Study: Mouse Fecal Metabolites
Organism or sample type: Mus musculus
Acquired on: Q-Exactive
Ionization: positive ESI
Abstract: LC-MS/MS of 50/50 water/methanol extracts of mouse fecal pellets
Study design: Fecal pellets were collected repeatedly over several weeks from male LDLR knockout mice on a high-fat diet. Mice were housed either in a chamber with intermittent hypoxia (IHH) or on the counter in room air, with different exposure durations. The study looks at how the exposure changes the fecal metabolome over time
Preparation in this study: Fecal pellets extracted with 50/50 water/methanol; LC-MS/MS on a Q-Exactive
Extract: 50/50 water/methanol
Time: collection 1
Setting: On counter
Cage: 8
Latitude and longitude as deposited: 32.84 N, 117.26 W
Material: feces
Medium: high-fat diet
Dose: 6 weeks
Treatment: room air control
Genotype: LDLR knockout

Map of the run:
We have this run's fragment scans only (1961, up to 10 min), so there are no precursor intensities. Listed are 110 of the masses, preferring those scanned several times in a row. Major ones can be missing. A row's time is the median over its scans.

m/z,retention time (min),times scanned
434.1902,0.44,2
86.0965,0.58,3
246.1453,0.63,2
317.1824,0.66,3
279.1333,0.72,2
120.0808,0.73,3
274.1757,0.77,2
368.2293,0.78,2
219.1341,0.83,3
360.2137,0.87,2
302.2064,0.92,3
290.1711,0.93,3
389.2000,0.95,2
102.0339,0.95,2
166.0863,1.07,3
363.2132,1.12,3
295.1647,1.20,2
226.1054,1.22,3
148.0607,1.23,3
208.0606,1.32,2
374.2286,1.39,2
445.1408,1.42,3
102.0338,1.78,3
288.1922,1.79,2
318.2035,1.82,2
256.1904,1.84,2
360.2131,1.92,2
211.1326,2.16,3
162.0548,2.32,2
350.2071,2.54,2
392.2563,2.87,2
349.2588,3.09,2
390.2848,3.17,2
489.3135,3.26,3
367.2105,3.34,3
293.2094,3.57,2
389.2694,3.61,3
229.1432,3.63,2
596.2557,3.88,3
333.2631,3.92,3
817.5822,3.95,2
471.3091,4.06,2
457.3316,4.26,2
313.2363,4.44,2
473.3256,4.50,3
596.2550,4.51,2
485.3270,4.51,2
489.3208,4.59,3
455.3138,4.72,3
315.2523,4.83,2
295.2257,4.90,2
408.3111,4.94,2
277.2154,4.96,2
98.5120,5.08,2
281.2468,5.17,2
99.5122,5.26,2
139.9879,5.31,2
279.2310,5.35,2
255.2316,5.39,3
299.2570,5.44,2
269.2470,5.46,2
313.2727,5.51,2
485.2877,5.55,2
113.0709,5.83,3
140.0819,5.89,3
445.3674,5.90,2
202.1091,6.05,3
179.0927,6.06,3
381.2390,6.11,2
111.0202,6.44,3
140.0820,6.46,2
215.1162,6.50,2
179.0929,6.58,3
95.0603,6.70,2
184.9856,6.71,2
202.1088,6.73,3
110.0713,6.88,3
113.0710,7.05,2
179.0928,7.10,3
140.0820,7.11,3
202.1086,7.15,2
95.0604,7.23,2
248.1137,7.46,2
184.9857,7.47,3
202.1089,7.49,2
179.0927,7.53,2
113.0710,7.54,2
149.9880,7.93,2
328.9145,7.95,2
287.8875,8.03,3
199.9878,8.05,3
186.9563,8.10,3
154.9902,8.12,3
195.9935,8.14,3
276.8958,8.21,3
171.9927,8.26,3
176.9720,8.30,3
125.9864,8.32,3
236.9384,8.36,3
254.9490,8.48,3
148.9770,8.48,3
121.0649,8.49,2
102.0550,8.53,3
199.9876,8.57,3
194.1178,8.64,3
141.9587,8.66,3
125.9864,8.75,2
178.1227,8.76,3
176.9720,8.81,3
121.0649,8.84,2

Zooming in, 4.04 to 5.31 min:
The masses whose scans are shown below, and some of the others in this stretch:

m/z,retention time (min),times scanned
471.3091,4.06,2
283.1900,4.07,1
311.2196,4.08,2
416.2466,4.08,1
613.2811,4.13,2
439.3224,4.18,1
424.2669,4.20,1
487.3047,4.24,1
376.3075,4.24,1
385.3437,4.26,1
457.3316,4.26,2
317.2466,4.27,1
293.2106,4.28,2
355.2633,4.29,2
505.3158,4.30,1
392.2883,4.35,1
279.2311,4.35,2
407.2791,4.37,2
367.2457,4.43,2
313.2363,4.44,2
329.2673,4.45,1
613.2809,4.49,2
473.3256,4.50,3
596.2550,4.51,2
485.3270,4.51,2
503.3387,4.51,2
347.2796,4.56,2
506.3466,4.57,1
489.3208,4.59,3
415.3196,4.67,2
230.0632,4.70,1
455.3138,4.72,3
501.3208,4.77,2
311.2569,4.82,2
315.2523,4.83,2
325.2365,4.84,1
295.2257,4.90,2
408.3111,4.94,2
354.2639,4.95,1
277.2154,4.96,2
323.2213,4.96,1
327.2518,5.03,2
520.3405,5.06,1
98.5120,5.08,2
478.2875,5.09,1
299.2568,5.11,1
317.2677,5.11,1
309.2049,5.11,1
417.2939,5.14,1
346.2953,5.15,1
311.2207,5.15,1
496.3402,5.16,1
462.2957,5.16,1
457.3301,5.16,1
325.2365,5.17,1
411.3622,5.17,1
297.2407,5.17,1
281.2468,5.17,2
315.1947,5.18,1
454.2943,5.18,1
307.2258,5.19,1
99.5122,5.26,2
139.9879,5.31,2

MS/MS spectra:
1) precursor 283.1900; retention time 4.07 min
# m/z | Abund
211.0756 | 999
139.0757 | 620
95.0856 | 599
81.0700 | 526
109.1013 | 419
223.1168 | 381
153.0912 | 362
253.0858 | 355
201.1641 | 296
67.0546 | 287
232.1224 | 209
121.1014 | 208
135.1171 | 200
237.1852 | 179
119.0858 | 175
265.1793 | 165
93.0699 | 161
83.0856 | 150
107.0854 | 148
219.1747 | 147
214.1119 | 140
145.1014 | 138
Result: Ion formula C16H27O4+; adduct and structure open. Estimated probability 0.99.
Annotated peaks: 67.0546: C5H7+; 81.0700: C6H9+; 83.0856: C6H11+; 93.0699: C7H9+; 95.0856: C7H11+; 107.0854: C8H11+; 109.1013: C8H13+; 119.0858: C9H11+; 135.1171: C10H15+; 139.0757: C8H11O2+; 145.1014: C11H13+; 153.0912: C9H13O2+; 201.1641: C15H21+; 219.1747: C15H23O+ (CH2O2 + H2O lost); 237.1852: C15H25O2+ (CH2O2 lost); 265.1793: C16H25O3+ (H2O lost)

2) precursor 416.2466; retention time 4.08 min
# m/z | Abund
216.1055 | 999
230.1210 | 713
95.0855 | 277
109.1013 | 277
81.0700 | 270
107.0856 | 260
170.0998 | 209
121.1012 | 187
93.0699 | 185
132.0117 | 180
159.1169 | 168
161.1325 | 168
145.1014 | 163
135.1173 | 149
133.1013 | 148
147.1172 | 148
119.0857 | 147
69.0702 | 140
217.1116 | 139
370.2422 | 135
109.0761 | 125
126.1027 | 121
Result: Mass differences fit CH2O2 to 370.2422. Tentative formulas, best first: C21H38NO5S+, score 0.70. Top candidate: [M+H]+ of C21H37NO5S. Assuming C21H38NO5S+: assigned ions: 370.2422 C20H36NO3S+, 230.1210 C11H20NO2S+, 216.1055 C10H18NO2S+, 170.0998 C9H16NS+, 161.1325 C12H17+, 159.1169 C12H15+, 147.1172 C11H15+, 145.1014 C11H13+, 135.1173 C10H15+, 133.1013 C10H13+, 132.0117 C4H6NO2S+, 119.0857 C9H11+, 109.1013 C8H13+, 107.0856 C8H11+, 95.0855 C7H11+, 93.0699 C7H9+, 81.0700 C6H9+, 69.0702 C5H9+.

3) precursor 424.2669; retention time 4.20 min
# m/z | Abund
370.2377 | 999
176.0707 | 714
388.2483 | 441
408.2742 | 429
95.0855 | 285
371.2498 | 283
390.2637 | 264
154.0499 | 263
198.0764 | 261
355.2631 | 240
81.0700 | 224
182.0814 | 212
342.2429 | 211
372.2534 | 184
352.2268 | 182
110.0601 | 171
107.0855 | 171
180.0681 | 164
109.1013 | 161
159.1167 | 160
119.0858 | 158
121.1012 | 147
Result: Best ion formula, uncertain: C23H38NO6+. Estimated probability 0.55.
Annotated peaks: 81.0700: C6H9+; 95.0855: C7H11+; 107.0855: C8H11+; 109.1013: C8H13+; 110.0601: C6H8NO+; 119.0858: C9H11+; 154.0499: C7H8NO3+; 159.1167: C12H15+; 176.0707: C10H10NO2+; 182.0814: C9H12NO3+; 198.0764: C9H12NO4+; 342.2429: C22H32NO2+; 352.2268: C23H30NO2+; 370.2377: C23H32NO3+ (3 H2O lost); 388.2483: C23H34NO4+ (2 H2O lost)

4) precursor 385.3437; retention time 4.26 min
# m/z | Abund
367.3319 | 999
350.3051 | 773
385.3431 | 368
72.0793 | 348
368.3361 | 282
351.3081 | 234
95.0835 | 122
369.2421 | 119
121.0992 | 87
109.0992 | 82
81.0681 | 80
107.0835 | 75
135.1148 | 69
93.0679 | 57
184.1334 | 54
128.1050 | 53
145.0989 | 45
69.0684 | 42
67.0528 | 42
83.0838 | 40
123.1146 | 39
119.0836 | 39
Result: Mass differences fit H2O to 367.3319, H2O + NH3 to 350.3051.

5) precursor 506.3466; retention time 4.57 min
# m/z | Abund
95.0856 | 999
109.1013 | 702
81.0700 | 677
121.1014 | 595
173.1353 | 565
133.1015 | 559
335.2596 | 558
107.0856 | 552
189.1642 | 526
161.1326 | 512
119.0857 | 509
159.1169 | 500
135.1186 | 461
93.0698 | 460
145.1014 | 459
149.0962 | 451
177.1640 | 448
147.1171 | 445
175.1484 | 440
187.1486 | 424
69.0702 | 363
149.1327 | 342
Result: Tentative formulas, best first: C29H48NO6+, score 0.58. Assuming C29H48NO6+: fragment formulas: 335.2596 C21H35O3+, 189.1642 C14H21+, 187.1486 C14H19+, 177.1640 C13H21+, 175.1484 C13H19+, 161.1326 C12H17+, 159.1169 C12H15+, 149.1327 C11H17+, 149.0962 C10H13O+, 147.1171 C11H15+, 145.1014 C11H13+, 133.1015 C10H13+, 119.0857 C9H11+, 109.1013 C8H13+, 107.0856 C8H11+, 95.0856 C7H11+, 93.0698 C7H9+, 81.0700 C6H9+, 69.0702 C5H9+.

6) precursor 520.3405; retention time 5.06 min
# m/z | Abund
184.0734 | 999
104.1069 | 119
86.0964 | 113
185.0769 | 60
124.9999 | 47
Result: Lipid: LPC 18:2 (C26H50NO7P, [M+H]+).
Annotated peaks: 86.0964: C5H12N+; 104.1069: C5H14NO+; 124.9999: C2H6O4P+; 184.0734: C5H15NO4P+

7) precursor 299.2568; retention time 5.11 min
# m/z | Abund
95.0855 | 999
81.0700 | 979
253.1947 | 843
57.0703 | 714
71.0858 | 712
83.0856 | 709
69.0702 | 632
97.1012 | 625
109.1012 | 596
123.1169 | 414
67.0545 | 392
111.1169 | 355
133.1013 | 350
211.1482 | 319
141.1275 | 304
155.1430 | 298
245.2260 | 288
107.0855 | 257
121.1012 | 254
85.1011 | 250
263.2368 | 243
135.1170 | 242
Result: Ion formula C18H35O3+; adduct and structure open. Estimated probability 1.00.
Annotated peaks: 57.0703: C4H9+; 67.0545: C5H7+; 69.0702: C5H9+; 71.0858: C5H11+; 81.0700: C6H9+; 83.0856: C6H11+; 85.1011: C6H13+; 95.0855: C7H11+; 97.1012: C7H13+; 107.0855: C8H11+; 109.1012: C8H13+; 111.1169: C8H15+; 123.1169: C9H15+; 133.1013: C10H13+; 135.1170: C10H15+; 141.1275: C9H17O+; 155.1430: C10H19O+; 245.2260: C18H29+ (3 H2O lost); 263.2368: C18H31O+ (2 H2O lost)
Ranked candidates for C18H34O3 [M+H]+: FA 18:1+1O, CCCCCCCCC1OC1CCCCCCCC(=O)O: 11%; 10-Oxooctadecanoic acid, CCCCCCCCC(=O)CCCCCCCCC(=O)O: 4%; other: 85%

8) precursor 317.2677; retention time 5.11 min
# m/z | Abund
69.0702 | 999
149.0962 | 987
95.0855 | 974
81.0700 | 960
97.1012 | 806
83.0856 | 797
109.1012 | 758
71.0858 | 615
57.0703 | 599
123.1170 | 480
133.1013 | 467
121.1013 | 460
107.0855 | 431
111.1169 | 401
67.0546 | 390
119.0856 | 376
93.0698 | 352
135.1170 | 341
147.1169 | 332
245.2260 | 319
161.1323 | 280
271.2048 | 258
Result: Likely 9,10-Dihydroxystearic acid, CCCCCCCCC(O)C(O)CCCCCCCC(=O)O or a close isomer (C18H36O4, [M+H]+). Estimated probability 0.81.
Annotated peaks: 57.0703: C4H9+; 67.0546: C5H7+; 69.0702: C5H9+; 71.0858: C5H11+; 81.0700: C6H9+; 83.0856: C6H11+; 93.0698: C7H9+; 95.0855: C7H11+; 97.1012: C7H13+; 107.0855: C8H11+; 109.1012: C8H13+; 111.1169: C8H15+; 119.0856: C9H11+; 123.1170: C9H15+; 133.1013: C10H13+; 135.1170: C10H15+; 147.1169: C11H15+; 149.0962: C10H13O+; 161.1323: C12H17+; 245.2260: C18H29+

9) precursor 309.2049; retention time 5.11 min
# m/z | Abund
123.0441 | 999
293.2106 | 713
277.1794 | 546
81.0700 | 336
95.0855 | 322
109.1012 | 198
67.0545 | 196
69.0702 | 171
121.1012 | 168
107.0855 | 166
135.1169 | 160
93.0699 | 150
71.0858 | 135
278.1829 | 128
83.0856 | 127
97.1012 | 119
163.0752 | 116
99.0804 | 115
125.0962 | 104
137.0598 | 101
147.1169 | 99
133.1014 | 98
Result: Ion formula C18H29O4+; adduct and structure open. Estimated probability 0.99.
Annotated peaks: 67.0545: C5H7+; 69.0702: C5H9+; 71.0858: C5H11+; 81.0700: C6H9+; 83.0856: C6H11+; 93.0699: C7H9+; 95.0855: C7H11+; 97.1012: C7H13+; 99.0804: C6H11O+; 107.0855: C8H11+; 109.1012: C8H13+; 123.0441: C7H7O2+; 125.0962: C8H13O+; 133.1014: C10H13+; 135.1169: C10H15+; 137.0598: C8H9O2+; 147.1169: C11H15+; 163.0752: C10H11O2+; 277.1794: C17H25O3+ (CH4O lost)

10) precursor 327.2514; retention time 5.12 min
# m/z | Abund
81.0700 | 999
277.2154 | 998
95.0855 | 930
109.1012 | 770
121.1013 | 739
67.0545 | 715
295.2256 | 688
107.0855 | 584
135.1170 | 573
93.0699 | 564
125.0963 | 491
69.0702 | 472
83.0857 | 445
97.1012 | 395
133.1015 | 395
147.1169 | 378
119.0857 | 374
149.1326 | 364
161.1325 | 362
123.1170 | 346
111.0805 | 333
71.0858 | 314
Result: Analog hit: FA 18:1;O methyl ester | [M+H-H2O]+ | delta +31.9898 | +O2. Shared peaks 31, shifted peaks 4. Ion formula C19H35O4+. Probably two more oxygens; the site is not known. Treat the relationship as a lead only.
Annotated peaks: 67.0545: C5H7+; 69.0702: C5H9+; 71.0858: C5H11+; 81.0700: C6H9+; 83.0857: C6H11+; 93.0699: C7H9+; 95.0855: C7H11+; 97.1012: C7H13+; 107.0855: C8H11+; 109.1012: C8H13+; 111.0805: C7H11O+; 119.0857: C9H11+; 123.1170: C9H15+; 125.0963: C8H13O+; 133.1015: C10H13+; 135.1170: C10H15+; 147.1169: C11H15+; 149.1326: C11H17+; 161.1325: C12H17+; 277.2154: C18H29O2+; 295.2256: C18H31O3+ (CH4O lost)

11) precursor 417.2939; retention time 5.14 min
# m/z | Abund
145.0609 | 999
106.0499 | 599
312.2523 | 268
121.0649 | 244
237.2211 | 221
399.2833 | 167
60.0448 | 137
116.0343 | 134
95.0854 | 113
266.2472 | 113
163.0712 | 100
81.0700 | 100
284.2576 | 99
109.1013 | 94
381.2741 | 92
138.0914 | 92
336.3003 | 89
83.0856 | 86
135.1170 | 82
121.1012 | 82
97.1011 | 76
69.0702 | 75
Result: Likely formula C21H40N2O6 ([M+H]+, ion C21H41N2O6+). Estimated probability 1.00. Class: Carboxylic acids and derivatives.
Annotated peaks: 60.0448: C2H6NO+; 69.0702: C5H9+; 81.0700: C6H9+; 83.0856: C6H11+; 95.0854: C7H11+; 97.1011: C7H13+; 106.0499: C3H8NO3+; 109.1013: C8H13+; 116.0343: C4H6NO3+; 121.0649: C8H9O+; 135.1170: C10H15+; 138.0914: C8H12NO+; 145.0609: C5H9N2O3+; 163.0712: C5H11N2O4+; 237.2211: C16H29O+; 266.2472: C17H32NO+; 284.2576: C17H34NO2+; 312.2523: C18H34NO3+; 381.2741: C21H37N2O4+ (2 H2O lost); 399.2833: C21H39N2O5+ (H2O lost)
Ranked candidates for C21H40N2O6 [M+H]+: CCCCCCCCCCCCCC(O)CC(=O)NCC(=O)NC(CO)C(=O)O (in silico): 11%; CC(C)CCCCCCCCCCC(O)CC(=O)NCC(=O)NC(CO)C(=O)O (in silico): 5%; other: 84%

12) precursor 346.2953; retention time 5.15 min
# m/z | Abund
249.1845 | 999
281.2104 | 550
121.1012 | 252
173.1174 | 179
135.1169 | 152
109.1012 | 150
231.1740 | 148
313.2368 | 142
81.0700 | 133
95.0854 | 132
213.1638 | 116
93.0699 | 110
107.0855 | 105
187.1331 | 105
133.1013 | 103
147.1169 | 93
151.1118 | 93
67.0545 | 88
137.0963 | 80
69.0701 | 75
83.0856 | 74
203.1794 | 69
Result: Ion formula C19H40NO4+; adduct and structure open. This scan alone may not settle the call. Much of the strong signal is not assigned to this ion.

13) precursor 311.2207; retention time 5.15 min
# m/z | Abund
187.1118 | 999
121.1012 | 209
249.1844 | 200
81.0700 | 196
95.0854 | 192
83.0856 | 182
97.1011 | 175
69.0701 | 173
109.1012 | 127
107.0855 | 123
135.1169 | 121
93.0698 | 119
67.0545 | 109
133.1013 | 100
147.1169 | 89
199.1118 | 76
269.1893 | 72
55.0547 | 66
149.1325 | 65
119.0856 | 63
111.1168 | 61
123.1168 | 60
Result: Ion formula C18H31O4+; adduct and structure open. Estimated probability 0.90.
Annotated peaks: 55.0547: C4H7+; 67.0545: C5H7+; 69.0701: C5H9+; 81.0700: C6H9+; 83.0856: C6H11+; 93.0698: C7H9+; 95.0854: C7H11+; 97.1011: C7H13+; 107.0855: C8H11+; 109.1012: C8H13+; 111.1168: C8H15+; 119.0856: C9H11+; 123.1168: C9H15+; 133.1013: C10H13+; 135.1169: C10H15+; 147.1169: C11H15+; 149.1325: C11H17+; 249.1844: C16H25O2+ (C2H6O2 lost)

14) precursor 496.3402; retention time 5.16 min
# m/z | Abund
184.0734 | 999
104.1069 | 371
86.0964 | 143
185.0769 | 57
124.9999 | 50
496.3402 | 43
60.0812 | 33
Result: lysophosphatidylcholine; LPC 16:0; C24H50NO7P; [M+H]+.
Annotated peaks: 86.0964: C5H12N+; 104.1069: C5H14NO+; 124.9999: C2H6O4P+; 184.0734: C5H15NO4P+; 496.3402: C24H51NO7P+ precursor

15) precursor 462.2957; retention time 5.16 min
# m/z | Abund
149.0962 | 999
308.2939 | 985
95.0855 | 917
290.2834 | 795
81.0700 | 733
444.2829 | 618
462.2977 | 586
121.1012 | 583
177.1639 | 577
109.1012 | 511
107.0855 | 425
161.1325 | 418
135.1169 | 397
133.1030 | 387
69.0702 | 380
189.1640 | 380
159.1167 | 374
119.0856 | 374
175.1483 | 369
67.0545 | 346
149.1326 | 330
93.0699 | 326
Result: Tentative formulas, best first: C25H40N3O5+, score 0.60. Top candidate: [M+H]+ of C25H39N3O5. Assuming C25H40N3O5+: assigned ions: 444.2829 C25H38N3O4+, 290.2834 C20H36N+, 189.1640 C14H21+, 177.1639 C13H21+, 175.1483 C13H19+, 161.1325 C12H17+, 159.1167 C12H15+, 149.1326 C11H17+, 149.0962 C10H13O+, 135.1169 C10H15+, 119.0856 C9H11+, 109.1012 C8H13+, 107.0855 C8H11+, 95.0855 C7H11+, 93.0699 C7H9+, 81.0700 C6H9+, 69.0702 C5H9+, 67.0545 C5H7+.

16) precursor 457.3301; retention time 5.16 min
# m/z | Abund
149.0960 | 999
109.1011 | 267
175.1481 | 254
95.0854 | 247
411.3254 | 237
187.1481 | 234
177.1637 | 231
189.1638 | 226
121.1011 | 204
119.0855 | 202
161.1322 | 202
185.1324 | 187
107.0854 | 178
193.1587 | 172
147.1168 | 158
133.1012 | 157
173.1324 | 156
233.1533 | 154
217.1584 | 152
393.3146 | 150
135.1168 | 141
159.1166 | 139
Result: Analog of Betulonic acid (C=C(C)C1CCC2(C(=O)O)CCC3(C)C(CCC4C5(C)CCC(=O)C(C)(C)C5CCC43C)C12); mass difference +1.9793, +O -CH2. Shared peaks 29, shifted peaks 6. That gives C29H44O4 ([M+H]+). The scaffold is a hypothesis.
Annotated peaks: 95.0854: C7H11+; 107.0854: C8H11+; 109.1011: C8H13+; 119.0855: C9H11+; 133.1012: C10H13+; 135.1168: C10H15+; 147.1168: C11H15+; 149.0960: C10H13O+; 159.1166: C12H15+; 161.1322: C12H17+; 173.1324: C13H17+; 175.1481: C13H19+; 177.1637: C13H21+; 185.1324: C14H17+; 187.1481: C14H19+; 189.1638: C14H21+; 193.1587: C13H21O+; 217.1584: C15H21O+; 233.1533: C15H21O2+; 393.3146: C28H41O+ (CH2O2 + H2O lost); 411.3254: C28H43O2+ (CH2O2 lost)

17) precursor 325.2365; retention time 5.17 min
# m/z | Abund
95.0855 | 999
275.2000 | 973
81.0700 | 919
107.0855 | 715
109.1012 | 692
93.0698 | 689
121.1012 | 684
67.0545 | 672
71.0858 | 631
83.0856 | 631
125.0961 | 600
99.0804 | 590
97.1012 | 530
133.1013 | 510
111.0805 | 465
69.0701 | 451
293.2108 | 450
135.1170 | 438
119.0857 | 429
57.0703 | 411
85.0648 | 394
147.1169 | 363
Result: Likely formula C19H32O4 ([M+H]+, ion C19H33O4+). Estimated probability 0.74.
Annotated peaks: 57.0703: C4H9+; 67.0545: C5H7+; 69.0701: C5H9+; 71.0858: C5H11+; 81.0700: C6H9+; 83.0856: C6H11+; 85.0648: C5H9O+; 93.0698: C7H9+; 95.0855: C7H11+; 97.1012: C7H13+; 99.0804: C6H11O+; 107.0855: C8H11+; 109.1012: C8H13+; 111.0805: C7H11O+; 119.0857: C9H11+; 125.0961: C8H13O+; 133.1013: C10H13+; 135.1170: C10H15+; 147.1169: C11H15+; 275.2000: C18H27O2+; 293.2108: C18H29O3+ (CH4O lost)

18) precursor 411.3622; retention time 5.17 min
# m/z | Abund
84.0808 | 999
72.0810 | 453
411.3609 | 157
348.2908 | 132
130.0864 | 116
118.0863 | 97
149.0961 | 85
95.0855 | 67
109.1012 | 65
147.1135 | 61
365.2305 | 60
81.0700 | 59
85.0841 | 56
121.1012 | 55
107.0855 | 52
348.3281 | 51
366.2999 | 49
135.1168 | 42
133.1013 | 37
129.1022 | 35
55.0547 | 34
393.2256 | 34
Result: A weak lead: FA 18:1 amide of lysine, C24H46N2O3, [M+H]+. Estimated probability 0.61.
Annotated peaks: 72.0810: C4H10N+; 81.0700: C6H9+; 84.0808: C5H10N+; 95.0855: C7H11+; 107.0855: C8H11+; 109.1012: C8H13+; 118.0863: C5H12NO2+; 130.0864: C6H12NO2+; 135.1168: C10H15+; 147.1135: C6H15N2O2+; 149.0961: C10H13O+; 348.2908: C22H38NO2+; 348.3281: C23H42NO+ (CH5NO2 lost); 366.2999: C22H40NO3+ (C2H7N lost); 411.3609: C24H47N2O3+ precursor

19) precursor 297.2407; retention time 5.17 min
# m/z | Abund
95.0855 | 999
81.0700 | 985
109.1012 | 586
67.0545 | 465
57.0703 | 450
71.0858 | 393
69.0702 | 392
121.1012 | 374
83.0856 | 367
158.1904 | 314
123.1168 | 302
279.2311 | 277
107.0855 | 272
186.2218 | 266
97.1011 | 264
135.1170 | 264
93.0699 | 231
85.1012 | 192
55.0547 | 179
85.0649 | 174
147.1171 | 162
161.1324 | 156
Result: A weak lead: FA 18:1;O2, C18H34O4, [M+H-H2O]+. Estimated probability 0.54.
Annotated peaks: 55.0547: C4H7+; 57.0703: C4H9+; 67.0545: C5H7+; 69.0702: C5H9+; 71.0858: C5H11+; 81.0700: C6H9+; 83.0856: C6H11+; 85.0649: C5H9O+; 85.1012: C6H13+; 93.0699: C7H9+; 95.0855: C7H11+; 97.1011: C7H13+; 107.0855: C8H11+; 109.1012: C8H13+; 123.1168: C9H15+; 135.1170: C10H15+; 147.1171: C11H15+; 161.1324: C12H17+; 279.2311: C18H31O2+ (H2O lost)

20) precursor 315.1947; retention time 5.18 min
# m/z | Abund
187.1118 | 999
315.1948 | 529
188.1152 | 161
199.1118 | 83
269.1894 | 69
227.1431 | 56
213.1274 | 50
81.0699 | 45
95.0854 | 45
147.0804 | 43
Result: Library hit: 1,4a-dimethyl-9-oxo-7-propan-2-yl-3,4,10,10a-tetrahydro-2H-phenanthrene-1-carboxylic acid; C20H26O3; [M+H]+; CC(C)c1ccc2c(c1)C(=O)CC1C(C)(C(=O)O)CCCC21C.
Annotated peaks: 147.0804: C10H11O+; 187.1118: C13H15O+; 199.1118: C14H15O+; 213.1274: C15H17O+; 227.1431: C16H19O+ (C4H8O2 lost); 269.1894: C19H25O+ (CH2O2 lost); 315.1948: C20H27O3+ precursor

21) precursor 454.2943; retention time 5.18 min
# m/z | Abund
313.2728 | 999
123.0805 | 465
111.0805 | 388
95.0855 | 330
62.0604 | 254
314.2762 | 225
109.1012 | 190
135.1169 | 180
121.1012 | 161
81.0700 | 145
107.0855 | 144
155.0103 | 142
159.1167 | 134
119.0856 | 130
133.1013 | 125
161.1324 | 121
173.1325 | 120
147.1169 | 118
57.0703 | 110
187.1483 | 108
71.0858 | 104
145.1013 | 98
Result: Level 3: LPE 16:0 | C21H44NO7P | [M+H]+.
Annotated peaks: 57.0703: C4H9+; 62.0604: C2H8NO+; 71.0858: C5H11+; 81.0700: C6H9+; 95.0855: C7H11+; 107.0855: C8H11+; 109.1012: C8H13+; 111.0805: C7H11O+; 119.0856: C9H11+; 123.0805: C8H11O+; 133.1013: C10H13+; 135.1169: C10H15+; 145.1013: C11H13+; 147.1169: C11H15+; 155.0103: C3H8O5P+; 159.1167: C12H15+; 161.1324: C12H17+; 173.1325: C13H17+; 187.1483: C14H19+; 313.2728: C19H37O3+

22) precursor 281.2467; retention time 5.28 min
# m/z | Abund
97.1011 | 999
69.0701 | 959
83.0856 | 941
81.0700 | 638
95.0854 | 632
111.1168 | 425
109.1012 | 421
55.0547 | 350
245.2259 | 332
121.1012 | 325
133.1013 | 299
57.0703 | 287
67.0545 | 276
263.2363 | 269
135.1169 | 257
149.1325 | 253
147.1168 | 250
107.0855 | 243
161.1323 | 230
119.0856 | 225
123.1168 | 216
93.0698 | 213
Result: Elutes with scan 8, and the two masses fit one molecule, C18H36O4, as [M+H]+ there and [M+H-2H2O]+ here. So this ion is probably C18H33O2+.
Annotated peaks: 55.0547: C4H7+; 57.0703: C4H9+; 67.0545: C5H7+; 69.0701: C5H9+; 81.0700: C6H9+; 83.0856: C6H11+; 93.0698: C7H9+; 95.0854: C7H11+; 97.1011: C7H13+; 107.0855: C8H11+; 109.1012: C8H13+; 111.1168: C8H15+; 119.0856: C9H11+; 123.1168: C9H15+; 133.1013: C10H13+; 135.1169: C10H15+; 147.1168: C11H15+; 149.1325: C11H17+; 245.2259: C18H29+ (2 H2O lost); 263.2363: C18H31O+ (H2O lost)

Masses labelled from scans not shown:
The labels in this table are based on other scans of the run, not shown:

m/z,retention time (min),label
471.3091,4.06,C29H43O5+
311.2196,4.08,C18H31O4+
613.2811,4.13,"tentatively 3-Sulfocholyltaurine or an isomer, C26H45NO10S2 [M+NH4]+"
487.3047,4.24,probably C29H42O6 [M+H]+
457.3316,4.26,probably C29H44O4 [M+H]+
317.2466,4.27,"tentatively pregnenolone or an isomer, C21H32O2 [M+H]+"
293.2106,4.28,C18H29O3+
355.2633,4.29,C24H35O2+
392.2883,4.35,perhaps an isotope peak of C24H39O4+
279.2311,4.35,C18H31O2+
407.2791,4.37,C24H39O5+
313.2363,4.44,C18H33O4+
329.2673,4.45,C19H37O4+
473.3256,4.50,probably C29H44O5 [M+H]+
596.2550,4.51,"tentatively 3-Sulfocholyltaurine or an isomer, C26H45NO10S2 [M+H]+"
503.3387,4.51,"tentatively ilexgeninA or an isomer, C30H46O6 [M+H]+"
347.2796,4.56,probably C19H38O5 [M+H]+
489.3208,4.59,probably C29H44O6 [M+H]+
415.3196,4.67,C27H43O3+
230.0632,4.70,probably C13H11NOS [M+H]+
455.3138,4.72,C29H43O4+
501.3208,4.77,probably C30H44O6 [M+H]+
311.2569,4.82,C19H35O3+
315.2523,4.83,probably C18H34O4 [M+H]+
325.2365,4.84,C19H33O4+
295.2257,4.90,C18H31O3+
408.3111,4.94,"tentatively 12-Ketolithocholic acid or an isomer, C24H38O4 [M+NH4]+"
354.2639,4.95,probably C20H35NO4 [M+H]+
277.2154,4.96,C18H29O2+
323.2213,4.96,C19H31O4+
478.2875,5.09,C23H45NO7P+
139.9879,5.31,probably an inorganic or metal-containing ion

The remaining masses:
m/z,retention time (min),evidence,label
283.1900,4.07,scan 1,C16H27O4+
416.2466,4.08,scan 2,not assigned
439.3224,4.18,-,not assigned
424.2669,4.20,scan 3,tentatively C23H38NO6+
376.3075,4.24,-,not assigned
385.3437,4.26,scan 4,not assigned
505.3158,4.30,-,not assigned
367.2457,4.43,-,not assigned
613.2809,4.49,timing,probably [M+NH4]+ of the molecule that gives 596.2550 (tentatively 3-Sulfocholyltaurine or an isomer)
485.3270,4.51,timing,probably [M+H-H2O]+ of the molecule that gives 503.3387 (tentatively ilexgeninA or an isomer)
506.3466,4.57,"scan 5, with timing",probably [M+NH4]+ of the molecule that gives 489.3208 (C29H44O6)
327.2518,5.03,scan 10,C19H35O4+
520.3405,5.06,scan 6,"LPC 18:2, C26H50NO7P [M+H]+"
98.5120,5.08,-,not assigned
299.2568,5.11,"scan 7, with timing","probably [M+H-H2O]+ of the molecule that gives 317.2677 (likely 9,10-Dihydroxystearic acid or an isomer)"
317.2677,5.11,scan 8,"likely 9,10-Dihydroxystearic acid or an isomer, C18H36O4 [M+H]+"
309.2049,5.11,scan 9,C18H29O4+
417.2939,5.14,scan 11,probably C21H40N2O6 [M+H]+
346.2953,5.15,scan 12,probably C19H40NO4+ (the spectrum may be mixed)
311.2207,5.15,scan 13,C18H31O4+
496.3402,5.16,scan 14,"LPC 16:0, C24H50NO7P [M+H]+"
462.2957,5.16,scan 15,not assigned
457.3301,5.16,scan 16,probably C29H44O4 [M+H]+
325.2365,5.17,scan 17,probably C19H32O4 [M+H]+
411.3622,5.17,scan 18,"tentatively FA 18:1 amide of lysine, C24H46N2O3 [M+H]+"
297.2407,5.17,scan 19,"tentatively FA 18:1;O2, C18H34O4 [M+H-H2O]+"
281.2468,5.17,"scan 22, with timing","probably [M+H-2H2O]+ of the molecule that gives 317.2677 (likely 9,10-Dihydroxystearic acid or an isomer)"
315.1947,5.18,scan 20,"putatively 1,4a-dimethyl-9-oxo-7-propan-2-yl-3,4,10,10a-tetrahydro-2H-phenanthrene-1-carboxylic acid, C20H26O3 [M+H]+"
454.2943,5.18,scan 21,"LPE 16:0, C21H44NO7P [M+H]+"
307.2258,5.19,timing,probably [M+H-H2O]+ of the molecule that gives 325.2365 (C19H32O4)
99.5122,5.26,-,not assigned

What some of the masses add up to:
- At 4.51 min, 2 masses probably come from one molecule, tentatively 3-Sulfocholyltaurine or an isomer (C26H45NO10S2): 596.2550 [M+H]+ and 613.2809 [M+NH4]+.
- At 4.51 min, 2 masses probably come from one molecule, tentatively ilexgeninA or an isomer (C30H46O6): 503.3387 [M+H]+ and 485.3270 [M+H-H2O]+.
- At 4.59 min, 2 masses probably come from one molecule, C29H44O6: 489.3208 [M+H]+ and 506.3466 [M+NH4]+.
- At 5.11 min, 3 masses probably come from one molecule, likely 9,10-Dihydroxystearic acid or an isomer (C18H36O4): 317.2677 [M+H]+, 299.2568 [M+H-H2O]+ and 281.2468 [M+H-2H2O]+.
- At 5.17 min, 2 masses probably come from one molecule, C19H32O4: 325.2365 [M+H]+ and 307.2258 [M+H-H2O]+.